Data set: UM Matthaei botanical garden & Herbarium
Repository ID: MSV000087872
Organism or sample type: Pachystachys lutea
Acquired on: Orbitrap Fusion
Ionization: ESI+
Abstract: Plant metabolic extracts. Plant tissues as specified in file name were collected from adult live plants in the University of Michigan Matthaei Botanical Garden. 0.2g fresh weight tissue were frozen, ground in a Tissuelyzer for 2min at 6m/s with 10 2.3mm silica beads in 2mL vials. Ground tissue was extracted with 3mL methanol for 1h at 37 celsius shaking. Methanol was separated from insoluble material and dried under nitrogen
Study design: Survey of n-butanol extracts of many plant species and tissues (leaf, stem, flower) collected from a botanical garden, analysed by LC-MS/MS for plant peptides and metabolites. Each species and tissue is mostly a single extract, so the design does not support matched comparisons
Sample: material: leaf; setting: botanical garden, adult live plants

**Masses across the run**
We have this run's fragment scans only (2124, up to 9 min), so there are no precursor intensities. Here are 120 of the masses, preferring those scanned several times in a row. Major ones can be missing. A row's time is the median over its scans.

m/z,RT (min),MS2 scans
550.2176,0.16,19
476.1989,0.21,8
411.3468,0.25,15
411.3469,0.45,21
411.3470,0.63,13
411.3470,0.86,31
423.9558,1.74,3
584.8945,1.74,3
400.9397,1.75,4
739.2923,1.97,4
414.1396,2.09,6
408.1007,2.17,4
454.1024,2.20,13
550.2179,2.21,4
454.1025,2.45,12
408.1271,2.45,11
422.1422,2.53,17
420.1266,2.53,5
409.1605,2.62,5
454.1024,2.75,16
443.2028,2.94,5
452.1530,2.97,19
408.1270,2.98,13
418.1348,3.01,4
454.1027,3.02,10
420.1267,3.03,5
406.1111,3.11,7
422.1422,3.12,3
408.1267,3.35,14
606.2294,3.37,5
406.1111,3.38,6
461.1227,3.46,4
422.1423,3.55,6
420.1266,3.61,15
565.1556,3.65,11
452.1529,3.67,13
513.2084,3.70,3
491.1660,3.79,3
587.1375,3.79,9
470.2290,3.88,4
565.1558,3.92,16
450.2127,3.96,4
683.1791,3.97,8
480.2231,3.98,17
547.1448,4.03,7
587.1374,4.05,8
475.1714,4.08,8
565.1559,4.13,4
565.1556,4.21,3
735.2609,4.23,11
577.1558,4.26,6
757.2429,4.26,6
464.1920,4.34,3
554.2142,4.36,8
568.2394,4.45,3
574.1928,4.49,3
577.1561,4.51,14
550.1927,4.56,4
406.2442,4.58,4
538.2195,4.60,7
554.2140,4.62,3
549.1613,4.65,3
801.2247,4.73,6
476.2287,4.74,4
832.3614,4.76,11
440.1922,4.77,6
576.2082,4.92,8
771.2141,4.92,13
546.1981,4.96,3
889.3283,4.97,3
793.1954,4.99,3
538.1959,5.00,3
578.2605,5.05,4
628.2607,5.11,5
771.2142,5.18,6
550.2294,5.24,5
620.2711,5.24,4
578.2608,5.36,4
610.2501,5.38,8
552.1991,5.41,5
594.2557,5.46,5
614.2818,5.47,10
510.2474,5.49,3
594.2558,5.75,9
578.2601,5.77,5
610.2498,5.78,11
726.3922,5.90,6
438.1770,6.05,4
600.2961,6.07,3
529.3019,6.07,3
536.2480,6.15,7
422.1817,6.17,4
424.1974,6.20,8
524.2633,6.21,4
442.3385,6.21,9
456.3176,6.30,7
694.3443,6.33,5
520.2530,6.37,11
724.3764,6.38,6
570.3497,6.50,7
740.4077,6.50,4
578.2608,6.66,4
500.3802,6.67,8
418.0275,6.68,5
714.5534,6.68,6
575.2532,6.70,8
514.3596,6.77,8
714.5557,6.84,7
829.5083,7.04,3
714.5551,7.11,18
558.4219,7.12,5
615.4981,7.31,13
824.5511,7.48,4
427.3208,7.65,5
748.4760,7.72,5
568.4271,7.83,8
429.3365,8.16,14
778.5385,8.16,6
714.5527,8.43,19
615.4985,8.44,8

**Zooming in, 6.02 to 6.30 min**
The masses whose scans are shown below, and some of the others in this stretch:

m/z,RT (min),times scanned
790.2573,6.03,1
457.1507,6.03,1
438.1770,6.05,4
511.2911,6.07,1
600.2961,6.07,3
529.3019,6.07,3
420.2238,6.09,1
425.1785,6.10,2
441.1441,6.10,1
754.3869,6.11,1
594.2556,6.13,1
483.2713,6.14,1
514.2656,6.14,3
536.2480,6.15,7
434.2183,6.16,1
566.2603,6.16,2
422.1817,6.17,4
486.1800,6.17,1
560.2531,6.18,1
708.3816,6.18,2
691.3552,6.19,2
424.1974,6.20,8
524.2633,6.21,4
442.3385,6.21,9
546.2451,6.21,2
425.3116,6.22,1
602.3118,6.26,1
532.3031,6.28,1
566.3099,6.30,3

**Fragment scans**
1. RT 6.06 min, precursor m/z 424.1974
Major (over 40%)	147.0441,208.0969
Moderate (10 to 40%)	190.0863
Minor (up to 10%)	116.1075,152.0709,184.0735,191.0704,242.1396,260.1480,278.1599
Tentative composition C21H30NO8+. This ion alone may not settle the call. (p = 0.65).
Assigned peaks:
- 278.1599 = C12H24NO6+
- 208.0969 = C11H14NO3+
- 190.0863 = C11H12NO2+
- 147.0441 = C9H7O2+

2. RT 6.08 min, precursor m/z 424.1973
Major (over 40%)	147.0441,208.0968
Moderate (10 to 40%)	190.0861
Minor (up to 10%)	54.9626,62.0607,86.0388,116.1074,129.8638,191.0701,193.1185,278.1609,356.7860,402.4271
Tentative composition C21H30NO8+. This ion alone may not settle the call. (p = 0.54).
Assigned peaks:
- 278.1609 = C12H24NO6+
- 208.0968 = C11H14NO3+
- 190.0861 = C11H12NO2+
- 147.0441 = C9H7O2+

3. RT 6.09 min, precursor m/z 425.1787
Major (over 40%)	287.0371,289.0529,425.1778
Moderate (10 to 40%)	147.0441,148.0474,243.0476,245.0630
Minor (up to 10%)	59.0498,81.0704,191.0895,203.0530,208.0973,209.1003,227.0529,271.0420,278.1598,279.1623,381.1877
Tentative composition C19H30NaO9+. (p = 0.51).
Assigned peaks:
- 425.1778 = precursor
- 381.1877 = C18H30NaO7+ (CO2 lost)
- 289.0529 = C9H14NaO9+
- 287.0371 = C9H12NaO9+
- 245.0630 = C8H14NaO7+
- 243.0476 = C8H12NaO7+
- 147.0441 = C9H7O2+

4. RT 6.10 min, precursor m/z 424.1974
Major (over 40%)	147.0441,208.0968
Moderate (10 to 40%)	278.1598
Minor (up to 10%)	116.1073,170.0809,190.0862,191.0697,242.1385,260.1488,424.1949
Tentative composition C21H30NO8+. This ion alone may not settle the call. (p = 0.70).
Assigned peaks:
- 424.1949 = precursor
- 278.1598 = C12H24NO6+
- 208.0968 = C11H14NO3+
- 190.0862 = C11H12NO2+
- 147.0441 = C9H7O2+

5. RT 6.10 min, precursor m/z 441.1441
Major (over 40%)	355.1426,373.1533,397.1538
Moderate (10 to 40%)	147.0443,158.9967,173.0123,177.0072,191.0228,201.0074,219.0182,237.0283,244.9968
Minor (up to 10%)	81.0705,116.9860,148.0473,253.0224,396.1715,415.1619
Precursor loses CO2 to 397.1538, C3H2O3 to 355.1426. Candidate ion formulas, none certain: C17H31O9P2+ 0.79. Top candidate: [M+H]+ of C17H30O9P2. If C17H31O9P2+: assigned product ions: 397.1538 C16H31O7P2+, 355.1426 C14H29O6P2+, 244.9968 C5H11O7P2+, 237.0283 C4H15O7P2+, 219.0182 C4H13O6P2+, 201.0074 C4H11O5P2+, 191.0228 C3H13O5P2+, 177.0072 C2H11O5P2+, 173.0123 C3H11O4P2+, 158.9967 C2H9O4P2+, 147.0443 C9H7O2+, 116.9860 H7O3P2+, 81.0705 C6H9+. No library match.

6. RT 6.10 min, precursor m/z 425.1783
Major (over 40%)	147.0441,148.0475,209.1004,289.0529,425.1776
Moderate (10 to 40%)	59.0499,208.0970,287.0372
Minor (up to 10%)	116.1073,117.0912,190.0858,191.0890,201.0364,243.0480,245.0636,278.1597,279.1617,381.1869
Tentative composition C19H30NaO9+. (p = 0.51).
Assigned peaks:
- 425.1776 = precursor
- 289.0529 = C9H14NaO9+
- 287.0372 = C9H12NaO9+
- 245.0636 = C8H14NaO7+
- 243.0480 = C8H12NaO7+
- 147.0441 = C9H7O2+
- 117.0912 = C6H13O2+
- 59.0499 = C3H7O+

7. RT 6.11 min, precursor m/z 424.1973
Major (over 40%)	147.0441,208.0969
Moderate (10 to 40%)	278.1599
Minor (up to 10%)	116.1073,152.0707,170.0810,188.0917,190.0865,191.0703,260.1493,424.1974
Tentative composition C21H30NO8+. This ion alone may not settle the call. (p = 0.70).
Assigned peaks:
- 424.1974 = precursor
- 278.1599 = C12H24NO6+
- 208.0969 = C11H14NO3+
- 190.0865 = C11H12NO2+
- 147.0441 = C9H7O2+

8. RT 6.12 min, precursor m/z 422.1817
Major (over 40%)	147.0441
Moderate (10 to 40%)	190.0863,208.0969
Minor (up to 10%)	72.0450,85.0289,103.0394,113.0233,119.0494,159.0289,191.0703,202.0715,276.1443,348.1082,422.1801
Candidate ion formulas, none certain: C21H28NO8+ 0.84. Top candidate: [M+NH4]+ of C21H24O8. If C21H28NO8+: assigned product ions: 276.1443 C12H22NO6+, 208.0969 C11H14NO3+, 190.0863 C11H12NO2+, 159.0289 C6H7O5+, 147.0441 C9H7O2+. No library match.

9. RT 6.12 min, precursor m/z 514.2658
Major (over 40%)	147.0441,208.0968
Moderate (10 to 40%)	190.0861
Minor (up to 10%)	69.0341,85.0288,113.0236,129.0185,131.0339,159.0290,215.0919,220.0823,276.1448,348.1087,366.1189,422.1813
Candidate ion formulas, none certain: C25H40NO10+ 0.84. Top candidate: [M+NH4]+ of C25H36O10. If C25H40NO10+: assigned ions: 208.0968 C11H14NO3+, 190.0861 C11H12NO2+, 159.0290 C6H7O5+, 147.0441 C9H7O2+. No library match.

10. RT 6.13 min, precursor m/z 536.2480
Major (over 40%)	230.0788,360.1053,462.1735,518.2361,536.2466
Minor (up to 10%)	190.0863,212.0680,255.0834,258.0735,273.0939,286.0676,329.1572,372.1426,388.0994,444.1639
Candidate ion formulas, none certain: C25H39NNaO10+ 0.52. Top candidate: [M+Na]+ of C25H39NO10. If C25H39NNaO10+: assigned ions: 518.2361 C25H37NNaO9+, 462.1735 C21H29NNaO9+, 360.1053 C16H19NNaO7+, 230.0788 C11H13NNaO3+. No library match.

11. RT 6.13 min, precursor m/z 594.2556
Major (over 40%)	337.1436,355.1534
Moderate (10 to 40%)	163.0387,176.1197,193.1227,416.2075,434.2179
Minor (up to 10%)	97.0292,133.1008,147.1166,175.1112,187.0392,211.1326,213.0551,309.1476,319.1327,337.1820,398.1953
The ion is C29H40NO12+. (p = 0.91).
Assigned peaks:
- 434.2179 = C23H32NO7+
- 416.2075 = C23H30NO6+
- 398.1953 = C23H28NO5+
- 355.1534 = C21H23O5+
- 337.1436 = C21H21O4+
- 319.1327 = C21H19O3+
- 309.1476 = C20H21O3+
- 213.0551 = C13H9O3+
- 211.1326 = C12H19O3+
- 193.1227 = C12H17O2+
- 187.0392 = C11H7O3+
- 176.1197 = C12H16O+•
- 175.1112 = C12H15O+
- 163.0387 = C9H7O3+
- 147.1166 = C11H15+
- 133.1008 = C10H13+
- 97.0292 = C5H5O2+

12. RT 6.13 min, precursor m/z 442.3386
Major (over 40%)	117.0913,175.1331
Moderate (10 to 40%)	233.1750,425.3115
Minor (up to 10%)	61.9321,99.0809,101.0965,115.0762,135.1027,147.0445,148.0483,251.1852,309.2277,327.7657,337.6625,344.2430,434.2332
Likely PPG (7), CC(O)COC(C)COC(C)COC(C)COC(C)COC(C)COC(C)CO (C21H44O8, [M+NH4]+). (p = 0.75). Likely class: Organooxygen compounds.
Assigned peaks:
- 425.3115 = C21H45O8+ (NH3 lost)
- 344.2430 = C18H34NO5+
- 251.1852 = C12H27O5+
- 233.1750 = C12H25O4+
- 175.1331 = C9H19O3+
- 147.0445 = C9H7O2+
- 117.0913 = C6H13O2+
- 115.0762 = C6H11O2+
- 101.0965 = C6H13O+
- 99.0809 = C6H11O+
Structure candidates for C21H44O8 [M+NH4]+, most likely first:
- PPG (7), CC(O)COC(C)COC(C)COC(C)COC(C)COC(C)COC(C)CO 0.75
- CC(O)COCC(C)OCC(C)OCC(C)OCC(C)OCC(C)OCC(C)O 0.04
- not listed 0.21

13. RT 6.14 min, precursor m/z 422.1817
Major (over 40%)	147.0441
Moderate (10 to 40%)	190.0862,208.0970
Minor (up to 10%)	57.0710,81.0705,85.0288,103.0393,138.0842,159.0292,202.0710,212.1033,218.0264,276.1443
Candidate ion formulas, none certain: C21H28NO8+ 0.85. Top candidate: [M+NH4]+ of C21H24O8. If C21H28NO8+: fragment formulas: 276.1443 C12H22NO6+, 208.0970 C11H14NO3+, 190.0862 C11H12NO2+, 159.0292 C6H7O5+, 147.0441 C9H7O2+. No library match.

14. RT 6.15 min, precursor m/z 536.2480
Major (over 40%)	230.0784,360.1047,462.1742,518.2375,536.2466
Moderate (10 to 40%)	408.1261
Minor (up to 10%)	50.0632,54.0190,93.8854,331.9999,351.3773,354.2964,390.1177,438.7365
Precursor loses H2O to 518.2375. Candidate ion formulas, none certain: C25H39NNaO10+ 0.64. Top candidate: [M+Na]+ of C25H39NO10. If C25H39NNaO10+: assigned product ions: 518.2375 C25H37NNaO9+, 462.1742 C21H29NNaO9+, 408.1261 C17H23NNaO9+, 390.1177 C17H21NNaO8+, 360.1047 C16H19NNaO7+, 230.0784 C11H13NNaO3+. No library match.

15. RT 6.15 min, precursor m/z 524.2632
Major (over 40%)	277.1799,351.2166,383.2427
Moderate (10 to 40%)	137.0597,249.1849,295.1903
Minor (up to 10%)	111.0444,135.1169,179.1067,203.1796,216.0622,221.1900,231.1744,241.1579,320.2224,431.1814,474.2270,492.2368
Candidate ion formulas, none certain: C30H38NO7+ 0.19. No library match.

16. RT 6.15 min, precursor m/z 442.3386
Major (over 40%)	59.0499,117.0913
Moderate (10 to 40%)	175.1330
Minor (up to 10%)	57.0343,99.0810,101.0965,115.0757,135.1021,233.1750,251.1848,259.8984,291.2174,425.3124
Likely PPG (7), CC(O)COC(C)COC(C)COC(C)COC(C)COC(C)COC(C)CO (C21H44O8, [M+NH4]+). (p = 0.86). Likely class: Organooxygen compounds.
Assigned peaks:
- 425.3124 = C21H45O8+ (NH3 lost)
- 233.1750 = C12H25O4+
- 175.1330 = C9H19O3+
- 117.0913 = C6H13O2+
- 59.0499 = C3H7O+
- 57.0343 = C3H5O+
Structure candidates for C21H44O8 [M+NH4]+, most likely first:
- PPG (7), CC(O)COC(C)COC(C)COC(C)COC(C)COC(C)COC(C)CO 0.86
- CC(O)COCC(C)OCC(C)OCC(C)OCC(C)OCC(C)OCC(C)O 0.03
- not listed 0.11

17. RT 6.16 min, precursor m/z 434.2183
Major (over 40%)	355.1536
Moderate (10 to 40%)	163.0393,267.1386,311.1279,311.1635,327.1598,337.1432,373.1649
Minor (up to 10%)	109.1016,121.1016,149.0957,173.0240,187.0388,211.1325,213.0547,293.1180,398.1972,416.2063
Tentative composition C23H32NO7+. (p = 0.79).
Assigned peaks:
- 416.2063 = C23H30NO6+ (H2O lost)
- 398.1972 = C23H28NO5+ (2 H2O lost)
- 373.1649 = C21H25O6+ (C2H7NO lost)
- 355.1536 = C21H23O5+
- 337.1432 = C21H21O4+
- 327.1598 = C20H23O4+
- 311.1635 = C20H23O3+
- 267.1386 = C18H19O2+
- 213.0547 = C13H9O3+
- 211.1325 = C12H19O3+
- 187.0388 = C11H7O3+
- 163.0393 = C9H7O3+
- 149.0957 = C10H13O+
- 121.1016 = C9H13+
- 109.1016 = C8H13+

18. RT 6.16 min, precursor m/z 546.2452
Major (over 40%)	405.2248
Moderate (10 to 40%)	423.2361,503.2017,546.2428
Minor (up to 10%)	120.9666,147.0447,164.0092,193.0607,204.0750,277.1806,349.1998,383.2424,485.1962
Likely formula C23H42NO10P ([M+Na]+, ion C23H42NNaO10P+). (p = 0.91).
Assigned peaks:
- 546.2428 = precursor
- 503.2017 = C21H37NaO10P+ (C2H5N lost)
- 423.2361 = C21H36NaO7+
- 405.2248 = C21H34NaO6+
- 349.1998 = C18H30NaO5+
- 164.0092 = C2H8NNaO4P+
Structure candidates for C23H42NO10P [M+Na]+, most likely first:
- CCCCCC(O)C=CC1C(O)CC(O)C1CC=CCC(=O)OC(CO)COP(=O)(O)OCCN (in silico) 0.20
- not listed 0.80

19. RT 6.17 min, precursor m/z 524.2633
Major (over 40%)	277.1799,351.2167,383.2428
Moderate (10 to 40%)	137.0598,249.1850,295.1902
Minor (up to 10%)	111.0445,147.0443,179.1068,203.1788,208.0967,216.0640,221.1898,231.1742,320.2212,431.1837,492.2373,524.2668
Appears at about the same time as scan 18, and the two masses fit one molecule, C23H42NO10P, as [M+Na]+ there and [M+H]+ here. Going by this scan only: Precursor loses C2H8NO4P to 383.2428. Candidate ion formulas, none certain: C30H38NO7+ 0.18. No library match.

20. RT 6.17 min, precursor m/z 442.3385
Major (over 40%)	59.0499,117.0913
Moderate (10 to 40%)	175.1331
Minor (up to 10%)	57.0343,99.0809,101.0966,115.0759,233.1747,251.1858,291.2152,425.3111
Likely PPG (7), CC(O)COC(C)COC(C)COC(C)COC(C)COC(C)COC(C)CO (C21H44O8, [M+NH4]+). (p = 0.86). Likely class: Organooxygen compounds.
Assigned peaks:
- 425.3111 = C21H45O8+ (NH3 lost)
- 233.1747 = C12H25O4+
- 175.1331 = C9H19O3+
- 117.0913 = C6H13O2+
- 59.0499 = C3H7O+
- 57.0343 = C3H5O+
Structure candidates for C21H44O8 [M+NH4]+, most likely first:
- PPG (7), CC(O)COC(C)COC(C)COC(C)COC(C)COC(C)COC(C)CO 0.86
- CC(O)COCC(C)OCC(C)OCC(C)OCC(C)OCC(C)OCC(C)O 0.03
- not listed 0.11

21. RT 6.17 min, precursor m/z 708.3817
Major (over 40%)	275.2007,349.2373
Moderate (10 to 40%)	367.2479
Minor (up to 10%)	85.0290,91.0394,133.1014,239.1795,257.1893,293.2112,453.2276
Likely formula C33H54O15 ([M+NH4]+, ion C33H58NO15+). (p = 0.99). Likely class: Fatty Acyls.
Assigned peaks:
- 367.2479 = C21H35O5+
- 349.2373 = C21H33O4+
- 293.2112 = C18H29O3+
- 275.2007 = C18H27O2+
- 257.1893 = C18H25O+
Structure candidates for C33H54O15 [M+NH4]+, most likely first:
- CCC=CCC1C(=O)C=CC1CCCCCCCC(=O)OC(CO)COC1OC(COC2OC(CO)C(O)C(O)C2O)C(O)C(O)C1O 0.11
- CCC=CCC1C(=O)C=CC1CCCCCCCC(=O)OCC(O)COC1OC(COC2OC(CO)C(O)C(O)C2O)C(O)C(O)C1O (in silico) 0.04
- not listed 0.85

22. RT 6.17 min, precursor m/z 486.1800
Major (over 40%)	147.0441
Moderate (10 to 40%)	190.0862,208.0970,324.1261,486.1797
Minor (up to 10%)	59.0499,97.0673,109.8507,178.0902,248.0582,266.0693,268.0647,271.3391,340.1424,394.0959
Precursor loses C6H10O5 to 324.1261. Candidate ion formulas, none certain: C22H32NO9S+ 0.77. If C22H32NO9S+: peaks explained: 340.1424 C13H26NO7S+, 324.1261 C16H22NO4S+, 268.0647 C12H14NO4S+, 266.0693 C9H16NO6S+, 248.0582 C9H14NO5S+, 208.0970 C11H14NO3+, 190.0862 C11H12NO2+, 147.0441 C9H7O2+. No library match.

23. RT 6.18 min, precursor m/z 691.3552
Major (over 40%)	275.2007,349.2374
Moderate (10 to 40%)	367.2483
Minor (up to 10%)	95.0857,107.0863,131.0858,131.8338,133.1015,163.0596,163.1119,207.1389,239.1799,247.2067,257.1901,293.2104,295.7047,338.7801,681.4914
Appears at about the same time as scan 21, and together they fit one molecule, C33H54O15, as [M+NH4]+ there and [M+H]+ here. Tentatively CCC=CCC1C(=O)C=CC1CCCCCCCC(=O)OC(CO)COC1OC(COC2OC(CO)C(O)C(O)C2O)C(O)C(O)C1O or a related isomer (C33H54O15, [M+H]+). (p = 0.50). Likely class: Fatty Acyls.
Assigned peaks:
- 367.2483 = C21H35O5+
- 349.2374 = C21H33O4+
- 293.2104 = C18H29O3+
- 275.2007 = C18H27O2+
- 257.1901 = C18H25O+

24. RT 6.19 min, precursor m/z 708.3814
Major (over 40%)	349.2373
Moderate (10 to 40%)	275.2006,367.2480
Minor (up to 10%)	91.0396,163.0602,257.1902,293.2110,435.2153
Comes out with scan 23, and together they fit one molecule, C33H54O15, as [M+H]+ there and [M+NH4]+ here. That would make the ion C33H58NO15+.
Assigned peaks:
- 367.2480 = C21H35O5+
- 349.2373 = C21H33O4+
- 293.2110 = C18H29O3+
- 275.2006 = C18H27O2+
Structure candidates for C33H54O15 [M+NH4]+, most likely first:
- CCC=CCC1C(=O)C=CC1CCCCCCCC(=O)OC(CO)COC1OC(COC2OC(CO)C(O)C(O)C2O)C(O)C(O)C1O 0.11
- CCC=CCC1C(=O)C=CC1CCCCCCCC(=O)OCC(O)COC1OC(COC2OC(CO)C(O)C(O)C2O)C(O)C(O)C1O (in silico) 0.04
- not listed 0.85

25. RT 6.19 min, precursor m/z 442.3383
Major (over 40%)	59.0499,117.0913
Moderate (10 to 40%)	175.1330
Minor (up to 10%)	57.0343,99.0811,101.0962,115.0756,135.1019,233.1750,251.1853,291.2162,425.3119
Likely PPG (7), CC(O)COC(C)COC(C)COC(C)COC(C)COC(C)COC(C)CO (C21H44O8, [M+NH4]+). (p = 0.86). Likely class: Organooxygen compounds.
Assigned peaks:
- 425.3119 = C21H45O8+ (NH3 lost)
- 233.1750 = C12H25O4+
- 175.1330 = C9H19O3+
- 117.0913 = C6H13O2+
- 59.0499 = C3H7O+
- 57.0343 = C3H5O+
Structure candidates for C21H44O8 [M+NH4]+, most likely first:
- PPG (7), CC(O)COC(C)COC(C)COC(C)COC(C)COC(C)COC(C)CO 0.86
- CC(O)COCC(C)OCC(C)OCC(C)OCC(C)OCC(C)OCC(C)O 0.03
- not listed 0.11

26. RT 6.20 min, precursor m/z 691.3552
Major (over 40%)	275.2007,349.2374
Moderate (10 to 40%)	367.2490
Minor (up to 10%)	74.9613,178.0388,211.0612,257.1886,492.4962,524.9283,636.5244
Elutes with scan 21, and together they fit one molecule, C33H54O15, as [M+NH4]+ there and [M+H]+ here. So this ion is probably C33H55O15+.
Assigned peaks:
- 367.2490 = C21H35O5+
- 349.2374 = C21H33O4+
- 275.2007 = C18H27O2+
- 211.0612 = C10H11O5+

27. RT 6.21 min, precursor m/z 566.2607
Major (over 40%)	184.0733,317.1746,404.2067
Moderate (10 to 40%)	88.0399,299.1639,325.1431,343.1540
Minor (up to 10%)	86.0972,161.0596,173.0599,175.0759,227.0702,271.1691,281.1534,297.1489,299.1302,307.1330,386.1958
Precursor loses C6H10O5 to 404.2067. Candidate ion formulas, none certain: C28H40NO11+ 0.65. If C28H40NO11+: assigned ions: 404.2067 C22H30NO6+, 386.1958 C22H28NO5+, 343.1540 C20H23O5+, 325.1431 C20H21O4+, 317.1746 C19H25O4+, 307.1330 C20H19O3+, 299.1639 C19H23O3+, 297.1489 C19H21O3+. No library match.

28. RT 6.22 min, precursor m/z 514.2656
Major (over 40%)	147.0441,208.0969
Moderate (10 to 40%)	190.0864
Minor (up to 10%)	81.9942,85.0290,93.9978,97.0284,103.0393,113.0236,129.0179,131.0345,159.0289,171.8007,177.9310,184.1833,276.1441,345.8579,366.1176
Candidate ion formulas, none certain: C25H40NO10+ 0.79. Top candidate: [M+NH4]+ of C25H36O10. If C25H40NO10+: peaks explained: 276.1441 C12H22NO6+, 208.0969 C11H14NO3+, 190.0864 C11H12NO2+, 159.0289 C6H7O5+, 147.0441 C9H7O2+, 113.0236 C5H5O3+. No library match.

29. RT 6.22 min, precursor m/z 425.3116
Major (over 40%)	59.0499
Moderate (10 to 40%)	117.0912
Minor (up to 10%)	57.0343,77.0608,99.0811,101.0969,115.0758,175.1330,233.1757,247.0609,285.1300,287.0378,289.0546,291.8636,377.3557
Comes out with scan 12, and together they fit one molecule, C21H44O8, as [M+NH4]+ there and [M+H]+ here. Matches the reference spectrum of PPG (7). Formula C21H44O8, ion [M+H]+, structure CC(O)COC(C)COC(C)COC(C)COC(C)COC(C)COC(C)CO. A positional isomer or stereoisomer could give the same spectrum. (Organooxygen compounds).
Assigned peaks:
- 233.1757 = C12H25O4+
- 175.1330 = C9H19O3+
- 117.0912 = C6H13O2+
- 115.0758 = C6H11O2+
- 99.0811 = C6H11O+
- 59.0499 = C3H7O+
- 57.0343 = C3H5O+

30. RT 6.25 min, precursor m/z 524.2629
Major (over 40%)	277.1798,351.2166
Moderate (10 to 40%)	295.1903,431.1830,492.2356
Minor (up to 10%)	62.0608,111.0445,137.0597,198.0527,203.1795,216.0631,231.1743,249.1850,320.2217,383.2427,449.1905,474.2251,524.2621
Appears at about the same time as scan 18, and the two masses fit one molecule, C23H42NO10P, as [M+Na]+ there and [M+H]+ here. So this ion is probably C23H43NO10P+.
Assigned peaks:
- 524.2621 = precursor
- 492.2356 = C22H39NO9P+ (CH4O lost)
- 474.2251 = C22H37NO8P+
- 431.1830 = C20H32O8P+
- 383.2427 = C21H35O6+
- 351.2166 = C20H31O5+
- 320.2217 = C19H30NO3+
- 295.1903 = C17H27O4+
- 277.1798 = C17H25O3+
- 249.1850 = C16H25O2+
- 231.1743 = C16H23O+
- 137.0597 = C8H9O2+
- 62.0608 = C2H8NO+

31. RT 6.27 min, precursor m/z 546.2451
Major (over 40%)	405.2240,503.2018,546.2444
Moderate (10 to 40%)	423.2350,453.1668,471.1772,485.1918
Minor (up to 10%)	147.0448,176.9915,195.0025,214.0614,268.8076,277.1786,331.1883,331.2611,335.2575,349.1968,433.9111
Likely formula C23H42NO10P ([M+Na]+, ion C23H42NNaO10P+). (p = 0.98).
Assigned peaks:
- 546.2444 = precursor
- 503.2018 = C21H37NaO10P+ (C2H5N lost)
- 485.1918 = C21H35NaO9P+ (C2H7NO lost)
- 471.1772 = C20H33NaO9P+ (C3H9NO lost)
- 423.2350 = C21H36NaO7+
- 405.2240 = C21H34NaO6+
- 195.0025 = C3H9NaO6P+
- 147.0448 = C9H7O2+
Structure candidates for C23H42NO10P [M+Na]+, most likely first:
- CCCCCC(O)C=CC1C(O)CC(O)C1CC=CCC(=O)OC(CO)COP(=O)(O)OCCN (in silico) 0.12
- not listed 0.88

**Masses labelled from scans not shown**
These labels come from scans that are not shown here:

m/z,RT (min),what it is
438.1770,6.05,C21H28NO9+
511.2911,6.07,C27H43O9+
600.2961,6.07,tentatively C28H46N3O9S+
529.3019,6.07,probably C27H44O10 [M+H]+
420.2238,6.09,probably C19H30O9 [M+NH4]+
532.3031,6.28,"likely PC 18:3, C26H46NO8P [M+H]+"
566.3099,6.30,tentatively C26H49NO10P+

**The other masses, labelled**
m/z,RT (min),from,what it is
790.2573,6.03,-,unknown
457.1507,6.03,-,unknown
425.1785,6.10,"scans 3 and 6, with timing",probably [M+Na]+ of the molecule that gives 420.2238 (C19H30O9)
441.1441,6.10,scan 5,unknown
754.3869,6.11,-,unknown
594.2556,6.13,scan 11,C29H40NO12+
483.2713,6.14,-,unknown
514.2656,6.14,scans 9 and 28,unknown
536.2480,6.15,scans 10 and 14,unknown
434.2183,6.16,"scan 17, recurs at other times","tentatively C23H32NO7+ (perhaps background, or a peak's tail)"
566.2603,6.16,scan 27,unknown
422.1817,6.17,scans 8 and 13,unknown
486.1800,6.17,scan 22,unknown
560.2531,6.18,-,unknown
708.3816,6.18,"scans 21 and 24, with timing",probably [M+NH4]+ of the molecule that gives 691.3552 (C33H54O15)
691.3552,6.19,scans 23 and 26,"tentatively CCC=CCC1C(=O)C=CC1CCCCCCCC(=O)OC(CO)COC1OC(COC2OC(CO)C(O)C(O)C2O)C(O)C(O)C1O or an isomer, C33H54O15 [M+H]+"
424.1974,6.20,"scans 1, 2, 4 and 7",tentatively C21H30NO8+
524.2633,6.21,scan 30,probably C23H42NO10P [M+H]+
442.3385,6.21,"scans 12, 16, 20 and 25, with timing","probably [M+NH4]+ of the molecule that gives 425.3116 (putatively PPG (7)), usually a lab contaminant"
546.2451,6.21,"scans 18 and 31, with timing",probably [M+Na]+ of the molecule that gives 524.2633 (C23H42NO10P)
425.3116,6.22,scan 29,"putatively PPG (7), C21H44O8 [M+H]+, usually a lab contaminant"
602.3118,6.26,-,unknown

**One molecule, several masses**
- At 6.09 min, 2 masses probably come from one molecule, C19H30O9: 420.2238 [M+NH4]+ and 425.1785 [M+Na]+.
- At 6.19 min, 2 masses probably come from one molecule, tentatively CCC=CCC1C(=O)C=CC1CCCCCCCC(=O)OC(CO)COC1OC(COC2OC(CO)C(O)C(O)C2O)C(O)C(O)C1O or an isomer (C33H54O15): 691.3552 [M+H]+ and 708.3816 [M+NH4]+.
- At 6.21 min, 2 masses probably come from one molecule, C23H42NO10P: 524.2633 [M+H]+ and 546.2451 [M+Na]+.
- At 6.22 min, 2 masses probably come from one molecule, putatively PPG (7) (C21H44O8), usually a lab contaminant: 425.3116 [M+H]+ and 442.3385 [M+NH4]+.